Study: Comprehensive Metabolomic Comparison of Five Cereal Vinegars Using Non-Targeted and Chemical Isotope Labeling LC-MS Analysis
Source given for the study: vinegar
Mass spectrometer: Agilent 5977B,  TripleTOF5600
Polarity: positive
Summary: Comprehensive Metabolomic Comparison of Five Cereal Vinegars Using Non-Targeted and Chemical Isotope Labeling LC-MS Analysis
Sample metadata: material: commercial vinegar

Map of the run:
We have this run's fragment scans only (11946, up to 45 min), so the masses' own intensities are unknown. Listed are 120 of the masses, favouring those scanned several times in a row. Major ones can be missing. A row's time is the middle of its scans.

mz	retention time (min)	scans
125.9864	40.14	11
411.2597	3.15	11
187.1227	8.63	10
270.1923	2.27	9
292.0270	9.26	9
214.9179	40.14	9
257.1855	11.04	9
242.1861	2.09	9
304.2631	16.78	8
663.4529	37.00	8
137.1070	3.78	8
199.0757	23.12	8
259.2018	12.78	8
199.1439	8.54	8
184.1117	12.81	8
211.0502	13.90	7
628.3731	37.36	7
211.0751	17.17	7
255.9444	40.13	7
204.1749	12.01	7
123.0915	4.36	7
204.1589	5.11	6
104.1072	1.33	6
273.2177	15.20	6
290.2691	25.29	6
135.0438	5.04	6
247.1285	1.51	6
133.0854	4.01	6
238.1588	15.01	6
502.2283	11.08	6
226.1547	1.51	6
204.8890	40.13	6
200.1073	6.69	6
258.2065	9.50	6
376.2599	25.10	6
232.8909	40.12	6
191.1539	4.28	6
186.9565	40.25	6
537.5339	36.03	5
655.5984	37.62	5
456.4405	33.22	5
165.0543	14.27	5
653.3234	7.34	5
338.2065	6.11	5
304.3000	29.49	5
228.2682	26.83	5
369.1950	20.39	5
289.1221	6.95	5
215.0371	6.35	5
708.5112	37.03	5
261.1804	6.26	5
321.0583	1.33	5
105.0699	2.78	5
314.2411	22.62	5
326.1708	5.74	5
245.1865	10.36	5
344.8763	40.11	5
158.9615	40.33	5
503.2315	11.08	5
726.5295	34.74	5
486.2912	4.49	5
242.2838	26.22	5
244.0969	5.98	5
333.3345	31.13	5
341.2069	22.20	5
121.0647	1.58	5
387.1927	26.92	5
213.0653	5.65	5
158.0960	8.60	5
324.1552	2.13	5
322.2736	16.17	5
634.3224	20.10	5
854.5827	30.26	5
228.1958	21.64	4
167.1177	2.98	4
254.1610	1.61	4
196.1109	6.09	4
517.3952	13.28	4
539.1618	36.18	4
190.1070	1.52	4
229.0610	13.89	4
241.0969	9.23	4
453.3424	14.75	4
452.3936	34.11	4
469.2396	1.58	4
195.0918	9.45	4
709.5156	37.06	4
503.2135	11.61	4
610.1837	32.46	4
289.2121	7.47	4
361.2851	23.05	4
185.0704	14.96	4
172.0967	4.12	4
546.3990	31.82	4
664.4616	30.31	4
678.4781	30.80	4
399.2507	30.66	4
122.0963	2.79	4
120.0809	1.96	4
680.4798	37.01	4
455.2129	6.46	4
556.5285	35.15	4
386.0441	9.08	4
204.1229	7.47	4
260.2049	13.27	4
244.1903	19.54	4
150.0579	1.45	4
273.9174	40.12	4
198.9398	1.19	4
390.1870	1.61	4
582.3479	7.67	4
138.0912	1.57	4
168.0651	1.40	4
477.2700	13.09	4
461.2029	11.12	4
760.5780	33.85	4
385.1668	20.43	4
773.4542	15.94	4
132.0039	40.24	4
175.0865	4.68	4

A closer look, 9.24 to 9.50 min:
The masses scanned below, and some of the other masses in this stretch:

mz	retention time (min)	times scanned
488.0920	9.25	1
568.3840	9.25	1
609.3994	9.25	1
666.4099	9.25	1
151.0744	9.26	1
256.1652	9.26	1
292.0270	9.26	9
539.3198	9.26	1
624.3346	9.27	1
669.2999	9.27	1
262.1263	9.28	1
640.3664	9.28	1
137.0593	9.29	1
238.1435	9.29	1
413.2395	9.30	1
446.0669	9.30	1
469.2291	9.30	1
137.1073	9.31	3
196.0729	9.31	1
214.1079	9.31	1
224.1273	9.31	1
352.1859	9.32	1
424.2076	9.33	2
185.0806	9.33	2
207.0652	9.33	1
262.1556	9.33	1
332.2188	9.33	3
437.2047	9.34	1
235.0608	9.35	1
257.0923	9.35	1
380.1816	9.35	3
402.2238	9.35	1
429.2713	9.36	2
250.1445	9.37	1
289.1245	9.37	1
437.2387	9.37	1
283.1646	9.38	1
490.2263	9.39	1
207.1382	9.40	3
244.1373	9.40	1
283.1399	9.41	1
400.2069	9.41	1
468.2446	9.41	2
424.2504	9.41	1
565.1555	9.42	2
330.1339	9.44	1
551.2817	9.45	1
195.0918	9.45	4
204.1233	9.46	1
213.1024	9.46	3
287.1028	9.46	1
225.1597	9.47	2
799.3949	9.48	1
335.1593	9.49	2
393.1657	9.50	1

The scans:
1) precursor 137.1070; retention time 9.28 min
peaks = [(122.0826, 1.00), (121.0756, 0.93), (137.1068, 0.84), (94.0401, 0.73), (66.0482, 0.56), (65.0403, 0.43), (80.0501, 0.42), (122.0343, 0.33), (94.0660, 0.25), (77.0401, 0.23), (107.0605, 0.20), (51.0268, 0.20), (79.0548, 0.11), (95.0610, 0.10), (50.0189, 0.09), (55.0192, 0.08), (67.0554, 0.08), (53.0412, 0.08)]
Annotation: C8H13N2+; most likely C8H12N2 as [M+H]+. No structure assigned.

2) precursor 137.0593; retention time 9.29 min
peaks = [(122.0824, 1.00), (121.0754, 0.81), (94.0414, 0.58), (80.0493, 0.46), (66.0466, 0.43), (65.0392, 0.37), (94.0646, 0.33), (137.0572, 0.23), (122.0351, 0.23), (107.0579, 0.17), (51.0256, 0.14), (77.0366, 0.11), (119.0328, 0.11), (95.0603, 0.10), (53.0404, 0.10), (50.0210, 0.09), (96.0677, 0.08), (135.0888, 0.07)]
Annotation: Ion formula probably C8H9O2+. Much of the strong signal is not assigned to this ion.

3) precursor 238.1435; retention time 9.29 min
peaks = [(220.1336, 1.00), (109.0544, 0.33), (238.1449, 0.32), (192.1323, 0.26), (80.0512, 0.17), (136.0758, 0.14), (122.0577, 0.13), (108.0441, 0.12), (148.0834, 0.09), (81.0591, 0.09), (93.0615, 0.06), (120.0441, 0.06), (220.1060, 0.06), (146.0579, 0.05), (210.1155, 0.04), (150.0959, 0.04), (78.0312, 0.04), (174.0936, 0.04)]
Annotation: C13H20NO3+; most likely C13H19NO3 as [M+H]+. No structure assigned. Confidence 0.80.
Annotated peaks: 238.1449 C13H20NO3+ (precursor) | 220.1336 C13H18NO2+ | 136.0758 C8H10NO+ | 120.0441 C7H6NO+ | 108.0441 C6H6NO+

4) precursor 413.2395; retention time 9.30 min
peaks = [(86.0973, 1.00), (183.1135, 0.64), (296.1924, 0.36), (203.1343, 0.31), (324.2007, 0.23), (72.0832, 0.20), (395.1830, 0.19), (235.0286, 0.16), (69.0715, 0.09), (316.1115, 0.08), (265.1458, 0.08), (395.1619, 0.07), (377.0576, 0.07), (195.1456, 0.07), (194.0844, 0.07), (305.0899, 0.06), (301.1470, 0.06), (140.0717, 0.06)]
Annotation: Ion formula probably C19H33N4O6+. Confidence 0.57.
Annotated peaks: 195.1456 C6H19N4O3+ | 183.1135 C9H15N2O2+ | 140.0717 C7H10NO2+ | 86.0973 C5H12N+

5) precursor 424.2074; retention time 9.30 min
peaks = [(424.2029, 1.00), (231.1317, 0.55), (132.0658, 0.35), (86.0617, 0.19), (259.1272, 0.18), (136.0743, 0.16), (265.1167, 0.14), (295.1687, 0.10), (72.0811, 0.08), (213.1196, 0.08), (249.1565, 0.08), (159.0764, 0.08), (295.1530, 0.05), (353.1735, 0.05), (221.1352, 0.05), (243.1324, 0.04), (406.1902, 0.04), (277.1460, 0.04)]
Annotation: Fragments with one fitting formula: 159.0764 C6H11N2O3+, 132.0658 C5H10NO3+, 72.0811 C4H10N+. Formula: undetermined. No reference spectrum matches.

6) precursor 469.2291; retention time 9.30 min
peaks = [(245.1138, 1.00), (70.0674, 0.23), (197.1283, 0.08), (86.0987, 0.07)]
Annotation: The ion is C21H33N4O8+. Confidence 0.99. Class: Polypeptides.
Annotated peaks: 245.1138 C10H17N2O5+ | 197.1283 C10H17N2O2+

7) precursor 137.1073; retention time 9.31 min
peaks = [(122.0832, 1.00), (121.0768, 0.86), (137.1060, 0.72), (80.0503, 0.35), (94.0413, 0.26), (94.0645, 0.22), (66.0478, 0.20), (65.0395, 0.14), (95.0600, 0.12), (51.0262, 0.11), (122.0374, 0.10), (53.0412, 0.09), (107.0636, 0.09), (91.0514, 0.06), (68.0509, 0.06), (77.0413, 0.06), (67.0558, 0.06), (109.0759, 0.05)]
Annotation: Mass differences fit C3H6 to 95.0600. Candidate ion formulas, none certain: C8H13N2+ 0.70. If right, neutral C8H12N2, [M+H]+. Under C8H13N2+: peaks explained: 121.0768 C7H9N2+, 109.0759 C6H9N2+, 95.0600 C5H7N2+, 94.0645 C6H8N+, 80.0503 C5H6N+, 65.0395 C5H5+. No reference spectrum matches.

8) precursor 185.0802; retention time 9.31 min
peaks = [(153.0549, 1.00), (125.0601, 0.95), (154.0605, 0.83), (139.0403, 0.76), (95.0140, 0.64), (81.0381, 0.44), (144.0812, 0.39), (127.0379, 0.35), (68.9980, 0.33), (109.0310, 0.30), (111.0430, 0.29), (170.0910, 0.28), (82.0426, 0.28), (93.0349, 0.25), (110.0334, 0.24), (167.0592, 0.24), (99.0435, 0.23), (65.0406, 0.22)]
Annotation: [M+H]+ of C9H12O4; best candidate, uncertain: 3,4,5-Trimethoxyphenol, COc1cc(O)cc(OC)c1OC.

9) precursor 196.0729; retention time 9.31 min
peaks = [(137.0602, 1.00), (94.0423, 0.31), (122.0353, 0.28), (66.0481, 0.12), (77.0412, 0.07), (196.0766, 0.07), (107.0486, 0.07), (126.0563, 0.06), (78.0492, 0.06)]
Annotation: Fragments with one fitting formula: 126.0563 C6H8NO2+. Candidate ion formulas, none certain: C6H15NO4P+ 0.26. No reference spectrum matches.

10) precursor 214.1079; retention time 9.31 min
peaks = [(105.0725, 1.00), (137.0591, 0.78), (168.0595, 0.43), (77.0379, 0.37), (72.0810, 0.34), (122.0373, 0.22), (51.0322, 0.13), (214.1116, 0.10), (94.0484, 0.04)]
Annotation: Ion formula probably C10H16NO4+. A better scan would help confirm this. Confidence 0.61.
Annotated peaks: 137.0591 C8H9O2+ | 122.0373 C7H6O2+• | 77.0379 C6H5+ | 72.0810 C4H10N+

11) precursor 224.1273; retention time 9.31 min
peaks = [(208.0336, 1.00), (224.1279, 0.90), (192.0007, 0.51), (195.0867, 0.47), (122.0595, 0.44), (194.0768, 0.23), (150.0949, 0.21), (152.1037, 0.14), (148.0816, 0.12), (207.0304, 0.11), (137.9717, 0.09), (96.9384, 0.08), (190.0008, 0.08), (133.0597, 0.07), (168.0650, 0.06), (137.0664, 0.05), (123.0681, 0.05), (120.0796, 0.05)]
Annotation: Ion formula probably C12H18NO3+. Much of the strong signal is not assigned to this ion.

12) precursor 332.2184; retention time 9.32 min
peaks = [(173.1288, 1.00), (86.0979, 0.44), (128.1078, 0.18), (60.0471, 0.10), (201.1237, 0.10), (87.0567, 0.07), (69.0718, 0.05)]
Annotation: C15H30N3O5+; most likely C15H29N3O5 as [M+H]+. No structure assigned. Confidence 0.99. Class: Carboxylic acids and derivatives.
Ranked candidates for C15H29N3O5 [M+H]+: Ser-Ile-Ile, CCC(C)C(NC(=O)C(NC(=O)C(N)CO)C(C)CC)C(=O)O 0.16 | Ser-Ile-Leu, CCC(C)C(NC(=O)C(N)CO)C(=O)NC(CC(C)C)C(=O)O 0.10 | Ser-Leu-Leu, CC(C)CC(NC(=O)C(CC(C)C)NC(=O)C(N)CO)C(=O)O 0.04 | Ser-Leu-Ile, CCC(C)C(NC(=O)C(CC(C)C)NC(=O)C(N)CO)C(=O)O 0.04 | something else 0.66
Annotated peaks: 201.1237 C9H17N2O3+ | 173.1288 C8H17N2O2+ | 128.1078 C7H14NO+ | 87.0567 C3H7N2O+

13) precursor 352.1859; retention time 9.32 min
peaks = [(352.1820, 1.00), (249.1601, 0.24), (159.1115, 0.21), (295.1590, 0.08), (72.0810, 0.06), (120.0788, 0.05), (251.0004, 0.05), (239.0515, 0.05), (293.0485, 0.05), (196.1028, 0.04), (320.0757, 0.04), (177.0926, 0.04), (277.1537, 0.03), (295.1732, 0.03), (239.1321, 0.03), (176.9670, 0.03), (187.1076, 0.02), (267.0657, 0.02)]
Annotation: Mass differences fit C2H5NO2 to 277.1537. Fragments with one fitting formula: 72.0810 C4H10N+. Formula: undetermined. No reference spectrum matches.

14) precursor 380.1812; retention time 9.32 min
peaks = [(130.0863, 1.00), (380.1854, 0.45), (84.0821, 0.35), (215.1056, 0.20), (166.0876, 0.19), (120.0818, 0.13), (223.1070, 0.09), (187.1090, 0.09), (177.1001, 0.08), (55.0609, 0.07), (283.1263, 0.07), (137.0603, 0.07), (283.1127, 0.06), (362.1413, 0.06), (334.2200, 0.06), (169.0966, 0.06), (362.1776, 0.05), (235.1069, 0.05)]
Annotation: C18H26N3O6+; most likely C18H25N3O6 as [M+H]+. No structure assigned. Confidence 0.89.
Annotated peaks: 380.1854 C18H26N3O6+ (precursor) | 235.1069 C12H15N2O3+ | 223.1070 C11H15N2O3+ | 215.1056 C12H13N3O+• | 187.1090 C8H15N2O3+ | 169.0966 C8H13N2O2+ | 166.0876 C9H12NO2+ | 137.0603 C8H9O2+ | 130.0863 C6H12NO2+ | 120.0818 C8H10N+ | 84.0821 C5H10N+

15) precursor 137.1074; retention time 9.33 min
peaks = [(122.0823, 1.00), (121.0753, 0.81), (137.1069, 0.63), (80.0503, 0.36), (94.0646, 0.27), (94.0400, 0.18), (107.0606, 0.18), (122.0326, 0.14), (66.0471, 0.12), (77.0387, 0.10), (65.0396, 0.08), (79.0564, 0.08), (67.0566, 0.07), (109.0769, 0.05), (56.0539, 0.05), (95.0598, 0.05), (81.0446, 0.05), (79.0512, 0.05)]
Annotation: C8H13N2+; most likely C8H12N2 as [M+H]+. No structure assigned. Confidence 0.99.
Annotated peaks: 137.1069 C8H13N2+ (precursor) | 121.0753 C7H9N2+ | 109.0769 C6H9N2+ | 107.0606 C6H7N2+ | 95.0598 C5H7N2+ | 94.0646 C6H8N+ | 81.0446 C4H5N2+ | 80.0503 C5H6N+ | 77.0387 C6H5+ | 65.0396 C5H5+

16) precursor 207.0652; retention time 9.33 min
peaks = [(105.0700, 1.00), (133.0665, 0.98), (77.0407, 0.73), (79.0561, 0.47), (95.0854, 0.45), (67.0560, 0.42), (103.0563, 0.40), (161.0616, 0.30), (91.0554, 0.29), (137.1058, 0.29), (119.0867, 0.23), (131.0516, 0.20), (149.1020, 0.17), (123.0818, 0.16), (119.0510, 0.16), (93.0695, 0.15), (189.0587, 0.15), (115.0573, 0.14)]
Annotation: Ion formula probably C11H11O4+. The call may need more than this one scan. Much of the strong signal is not assigned to this ion.

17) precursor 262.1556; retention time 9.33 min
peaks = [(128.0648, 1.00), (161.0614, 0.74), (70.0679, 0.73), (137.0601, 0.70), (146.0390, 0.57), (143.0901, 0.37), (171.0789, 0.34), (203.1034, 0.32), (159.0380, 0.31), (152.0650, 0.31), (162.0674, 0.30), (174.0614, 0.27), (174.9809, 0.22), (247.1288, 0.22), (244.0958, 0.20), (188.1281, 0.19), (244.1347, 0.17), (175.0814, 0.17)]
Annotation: Formula: undetermined. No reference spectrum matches.

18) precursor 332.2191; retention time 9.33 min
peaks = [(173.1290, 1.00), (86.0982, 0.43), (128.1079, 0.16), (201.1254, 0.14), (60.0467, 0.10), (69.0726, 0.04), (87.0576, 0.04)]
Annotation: C15H30N3O5+; most likely C15H29N3O5 as [M+H]+. No structure assigned. Confidence 1.00. Class: Carboxylic acids and derivatives.
Ranked candidates for C15H29N3O5 [M+H]+: Ser-Ile-Ile, CCC(C)C(NC(=O)C(NC(=O)C(N)CO)C(C)CC)C(=O)O 0.16 | Ser-Ile-Leu, CCC(C)C(NC(=O)C(N)CO)C(=O)NC(CC(C)C)C(=O)O 0.10 | Ser-Leu-Leu, CC(C)CC(NC(=O)C(CC(C)C)NC(=O)C(N)CO)C(=O)O 0.04 | Ser-Leu-Ile, CCC(C)C(NC(=O)C(CC(C)C)NC(=O)C(N)CO)C(=O)O 0.04 | something else 0.66
Annotated peaks: 201.1254 C12H15N3+• | 173.1290 C8H17N2O2+ | 128.1079 C7H14NO+

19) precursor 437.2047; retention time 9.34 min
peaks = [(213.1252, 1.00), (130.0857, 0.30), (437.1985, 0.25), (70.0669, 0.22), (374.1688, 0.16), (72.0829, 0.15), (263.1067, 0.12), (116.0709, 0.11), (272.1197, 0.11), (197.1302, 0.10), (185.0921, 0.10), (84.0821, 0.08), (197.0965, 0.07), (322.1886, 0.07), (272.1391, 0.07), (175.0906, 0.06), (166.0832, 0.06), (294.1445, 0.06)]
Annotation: Ion formula probably C20H29N4O7+. The call may need more than this one scan. Confidence 0.66.
Ranked candidates for C20H28N4O7 [M+H]+: CC(NC(=O)C(N)Cc1ccc(O)cc1)C(=O)N1CCCC1C(=O)NC(CO)C(=O)O (in silico) 0.06 | CC(N)C(=O)NC(Cc1ccc(O)cc1)C(=O)N1CCCC1C(=O)NC(CO)C(=O)O (in silico) 0.04 | something else 0.90
Annotated peaks: 294.1445 C14H20N3O4+ | 272.1391 C15H18N3O2+ | 272.1197 C18H14N3+ | 263.1067 C18H15O2+ | 213.1252 C10H17N2O3+ | 197.1302 C10H17N2O2+ | 197.0965 C14H13O+ | 185.0921 C8H13N2O3+ | 166.0832 C4H12N3O4+ | 130.0857 C6H12NO2+ | 116.0709 C5H10NO2+ | 84.0821 C5H10N+

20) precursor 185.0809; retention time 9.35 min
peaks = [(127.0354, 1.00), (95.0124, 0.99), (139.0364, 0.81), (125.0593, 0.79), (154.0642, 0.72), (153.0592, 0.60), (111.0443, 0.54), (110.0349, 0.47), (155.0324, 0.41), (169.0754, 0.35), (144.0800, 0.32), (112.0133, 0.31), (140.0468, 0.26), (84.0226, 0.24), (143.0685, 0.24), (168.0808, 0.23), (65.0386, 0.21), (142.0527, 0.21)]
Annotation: The ion is C9H13O4+. A better scan would help confirm this. Much of the strong signal is not assigned to this ion.

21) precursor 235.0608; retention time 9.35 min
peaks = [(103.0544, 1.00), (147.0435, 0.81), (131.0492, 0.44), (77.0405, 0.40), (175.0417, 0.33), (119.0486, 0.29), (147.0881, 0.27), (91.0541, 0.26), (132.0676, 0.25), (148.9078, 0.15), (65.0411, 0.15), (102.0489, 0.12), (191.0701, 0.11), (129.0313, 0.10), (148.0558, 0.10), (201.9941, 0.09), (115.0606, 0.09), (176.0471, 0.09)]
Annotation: Ion formula probably C12H11O5+. The call may need more than this one scan. Confidence 0.61.
Annotated peaks: 191.0701 C11H11O3+ | 147.0435 C9H7O2+ | 131.0492 C9H7O+ | 119.0486 C8H7O+ | 103.0544 C8H7+ | 91.0541 C7H7+

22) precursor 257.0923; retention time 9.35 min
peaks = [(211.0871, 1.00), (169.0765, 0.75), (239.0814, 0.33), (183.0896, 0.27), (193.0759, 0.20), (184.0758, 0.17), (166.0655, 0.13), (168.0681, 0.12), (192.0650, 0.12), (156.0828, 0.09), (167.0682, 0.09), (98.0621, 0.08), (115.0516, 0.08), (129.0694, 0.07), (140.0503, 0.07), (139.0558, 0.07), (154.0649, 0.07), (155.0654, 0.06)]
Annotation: C14H13N2O3+; most likely C14H12N2O3 as [M+H]+. No structure assigned. Confidence 1.00.
Annotated peaks: 239.0814 C14H11N2O2+ | 211.0871 C13H11N2O+ | 193.0759 C13H9N2+ | 192.0650 C10H10NO3+ | 184.0758 C12H10NO+ | 169.0765 C11H9N2+ | 168.0681 C11H8N2+• | 166.0655 C12H8N+ | 154.0649 C11H8N+ | 140.0503 C10H6N+ | 129.0694 C10H9+ | 115.0516 C4H7N2O2+

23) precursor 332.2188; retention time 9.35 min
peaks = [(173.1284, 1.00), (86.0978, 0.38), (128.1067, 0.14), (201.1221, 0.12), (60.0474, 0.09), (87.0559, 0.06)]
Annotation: Ion formula probably C15H30N3O5+. The call may need more than this one scan. Confidence 0.53.
Annotated peaks: 173.1284 C8H17N2O2+ | 128.1067 C7H14NO+ | 87.0559 C3H7N2O+

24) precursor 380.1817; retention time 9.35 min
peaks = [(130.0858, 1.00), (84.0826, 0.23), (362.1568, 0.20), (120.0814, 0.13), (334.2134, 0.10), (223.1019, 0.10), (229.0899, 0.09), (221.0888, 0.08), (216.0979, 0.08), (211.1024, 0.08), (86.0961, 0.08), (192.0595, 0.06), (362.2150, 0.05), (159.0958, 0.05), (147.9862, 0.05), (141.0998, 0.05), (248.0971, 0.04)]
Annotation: C18H26N3O6+; most likely C18H25N3O6 as [M+H]+. No structure assigned. A better scan would help confirm this. Confidence 0.86.
Annotated peaks: 216.0979 C8H14N3O4+ | 130.0858 C6H12NO2+ | 120.0814 C8H10N+ | 86.0961 C5H12N+

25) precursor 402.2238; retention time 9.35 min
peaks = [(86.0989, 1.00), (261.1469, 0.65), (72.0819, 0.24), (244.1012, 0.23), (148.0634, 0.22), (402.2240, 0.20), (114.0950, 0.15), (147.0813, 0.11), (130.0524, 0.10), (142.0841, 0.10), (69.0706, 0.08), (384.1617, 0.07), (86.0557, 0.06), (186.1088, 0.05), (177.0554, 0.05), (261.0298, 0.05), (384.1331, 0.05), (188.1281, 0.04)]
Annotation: Fragments with one fitting formula: 72.0819 C4H10N+, 69.0706 C5H9+. Formula: undetermined. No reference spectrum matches.

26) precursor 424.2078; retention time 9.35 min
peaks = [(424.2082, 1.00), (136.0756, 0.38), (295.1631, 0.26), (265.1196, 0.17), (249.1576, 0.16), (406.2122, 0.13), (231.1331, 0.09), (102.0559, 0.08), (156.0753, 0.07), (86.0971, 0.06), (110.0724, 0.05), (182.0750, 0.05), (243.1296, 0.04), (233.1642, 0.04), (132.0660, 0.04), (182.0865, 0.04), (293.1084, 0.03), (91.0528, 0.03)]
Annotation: Ion formula probably C20H30N3O7+. Confidence 0.54.
Ranked candidates for C20H29N3O7 [M+H]+: Glu-Tyr-Leu, CC(C)CC(NC(=O)C(Cc1ccc(O)cc1)NC(=O)C(N)CCC(=O)O)C(=O)O 0.06 | Glu-Tyr-Ile, CCC(C)C(NC(=O)C(Cc1ccc(O)cc1)NC(=O)C(N)CCC(=O)O)C(=O)O 0.05 | CCCCC(N)C(=O)NC(Cc1ccc(O)cc1)C(=O)NC(CCC(=O)O)C(=O)O 0.04 | Tyr-Leu-Glu, CC(C)CC(NC(=O)C(N)Cc1ccc(O)cc1)C(=O)NC(CCC(=O)O)C(=O)O 0.04 | Leu-Tyr-Glu, CC(C)CC(N)C(=O)NC(Cc1ccc(O)cc1)C(=O)NC(CCC(=O)O)C(=O)O 0.04 | something else 0.77
Annotated peaks: 424.2082 C20H30N3O7+ (precursor) | 265.1196 C13H17N2O4+ | 233.1642 C14H21N2O+ | 231.1331 C10H19N2O4+ | 136.0756 C8H10NO+ | 132.0660 C5H10NO3+ | 110.0724 C5H8N3+ | 102.0559 C4H8NO2+ | 86.0971 C5H12N+

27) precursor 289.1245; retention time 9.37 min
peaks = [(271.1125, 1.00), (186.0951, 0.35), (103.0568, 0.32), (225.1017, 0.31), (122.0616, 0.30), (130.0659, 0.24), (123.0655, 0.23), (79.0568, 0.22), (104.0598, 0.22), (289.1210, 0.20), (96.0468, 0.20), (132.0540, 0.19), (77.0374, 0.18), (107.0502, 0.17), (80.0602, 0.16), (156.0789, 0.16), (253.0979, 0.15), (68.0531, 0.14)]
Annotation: Ion formula probably C16H18NO4+. What was isolated is the M+1 isotope of that ion.

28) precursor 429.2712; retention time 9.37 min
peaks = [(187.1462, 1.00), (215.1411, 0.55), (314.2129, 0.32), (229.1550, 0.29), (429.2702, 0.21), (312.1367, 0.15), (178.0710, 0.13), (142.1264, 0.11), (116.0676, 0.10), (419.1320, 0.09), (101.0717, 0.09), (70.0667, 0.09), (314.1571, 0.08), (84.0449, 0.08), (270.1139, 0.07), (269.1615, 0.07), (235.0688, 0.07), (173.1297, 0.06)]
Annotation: Ion formula probably C20H37N4O6+.

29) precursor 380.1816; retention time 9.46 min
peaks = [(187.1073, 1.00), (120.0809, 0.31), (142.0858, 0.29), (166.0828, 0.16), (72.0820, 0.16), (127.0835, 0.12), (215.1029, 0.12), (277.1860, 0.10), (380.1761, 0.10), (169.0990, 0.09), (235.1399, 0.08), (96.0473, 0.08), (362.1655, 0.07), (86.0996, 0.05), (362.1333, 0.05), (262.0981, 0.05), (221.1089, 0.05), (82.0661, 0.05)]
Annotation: [M+H]+ of C18H25N3O6; a weak lead is Asp-Val-Phe, CC(C)C(NC(=O)C(N)CC(=O)O)C(=O)NC(Cc1ccccc1)C(=O)O or something close to it. Confidence 0.67. Class: Polypeptides.
Annotated peaks: 262.0981 C16H12N3O+ | 221.1089 C15H13N2+ | 215.1029 C9H15N2O4+ | 187.1073 C8H15N2O3+ | 166.0828 C4H12N3O4+ | 142.0858 C7H12NO2+ | 120.0809 C8H10N+ | 82.0661 C5H8N+ | 72.0820 C4H10N+

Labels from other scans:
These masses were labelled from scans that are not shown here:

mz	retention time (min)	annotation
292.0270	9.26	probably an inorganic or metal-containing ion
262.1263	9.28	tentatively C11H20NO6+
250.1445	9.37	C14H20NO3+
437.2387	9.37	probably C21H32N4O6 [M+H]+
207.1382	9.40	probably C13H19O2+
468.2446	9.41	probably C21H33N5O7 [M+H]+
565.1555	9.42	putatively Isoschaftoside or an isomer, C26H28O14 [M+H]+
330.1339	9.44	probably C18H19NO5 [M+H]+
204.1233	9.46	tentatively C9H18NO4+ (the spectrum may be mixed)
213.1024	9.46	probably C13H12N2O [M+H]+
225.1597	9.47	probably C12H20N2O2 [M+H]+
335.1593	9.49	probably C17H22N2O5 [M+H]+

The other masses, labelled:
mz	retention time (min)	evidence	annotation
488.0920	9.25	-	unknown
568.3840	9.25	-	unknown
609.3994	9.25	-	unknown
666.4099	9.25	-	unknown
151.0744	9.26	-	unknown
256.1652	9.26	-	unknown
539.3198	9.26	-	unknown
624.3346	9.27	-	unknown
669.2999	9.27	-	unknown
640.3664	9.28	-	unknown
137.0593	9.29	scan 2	tentatively C8H9O2+ (the spectrum may be mixed)
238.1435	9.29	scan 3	probably C13H19NO3 [M+H]+
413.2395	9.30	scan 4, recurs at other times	tentatively C19H33N4O6+ (perhaps background, or a peak's tail)
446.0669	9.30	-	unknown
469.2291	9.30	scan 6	C21H33N4O8+
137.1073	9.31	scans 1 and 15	probably C8H12N2 [M+H]+
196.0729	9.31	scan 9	unknown
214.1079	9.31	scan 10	tentatively C10H16NO4+
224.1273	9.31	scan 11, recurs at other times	tentatively C12H18NO3+ (the spectrum may be mixed) (perhaps background, or a peak's tail)
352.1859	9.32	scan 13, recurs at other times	unknown (perhaps background, or a peak's tail)
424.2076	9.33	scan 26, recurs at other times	tentatively C20H30N3O7+ (perhaps background, or a peak's tail)
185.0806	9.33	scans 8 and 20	tentatively 3,4,5-Trimethoxyphenol, C9H12O4 [M+H]+
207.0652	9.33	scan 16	tentatively C11H11O4+ (the spectrum may be mixed)
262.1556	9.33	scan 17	unknown
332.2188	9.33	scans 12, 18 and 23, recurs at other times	probably C15H29N3O5 [M+H]+ (perhaps background, or a peak's tail)
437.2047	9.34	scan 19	tentatively C20H29N4O7+
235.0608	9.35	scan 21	tentatively C12H11O5+
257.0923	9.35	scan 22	probably C14H12N2O3 [M+H]+
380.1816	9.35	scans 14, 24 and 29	tentatively Asp-Val-Phe or an isomer, C18H25N3O6 [M+H]+
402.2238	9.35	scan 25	unknown
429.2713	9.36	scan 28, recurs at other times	tentatively C20H37N4O6+ (perhaps background, or a peak's tail)
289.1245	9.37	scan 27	perhaps an isotope peak of C16H18NO4+
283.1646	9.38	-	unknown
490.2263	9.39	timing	probably [M+Na]+ of the molecule that gives 468.2446 (C21H33N5O7)
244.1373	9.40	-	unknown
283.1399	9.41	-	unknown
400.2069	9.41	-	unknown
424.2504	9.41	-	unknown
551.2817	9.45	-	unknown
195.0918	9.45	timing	probably [M+H-H2O]+ of the molecule that gives 213.1024 (C13H12N2O)
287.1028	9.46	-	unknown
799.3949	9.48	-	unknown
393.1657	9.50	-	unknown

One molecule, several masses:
- At 9.41 min, 2 masses probably come from one molecule, C21H33N5O7: 468.2446 [M+H]+ and 490.2263 [M+Na]+.
- At 9.46 min, 2 masses probably come from one molecule, C13H12N2O: 213.1024 [M+H]+ and 195.0918 [M+H-H2O]+.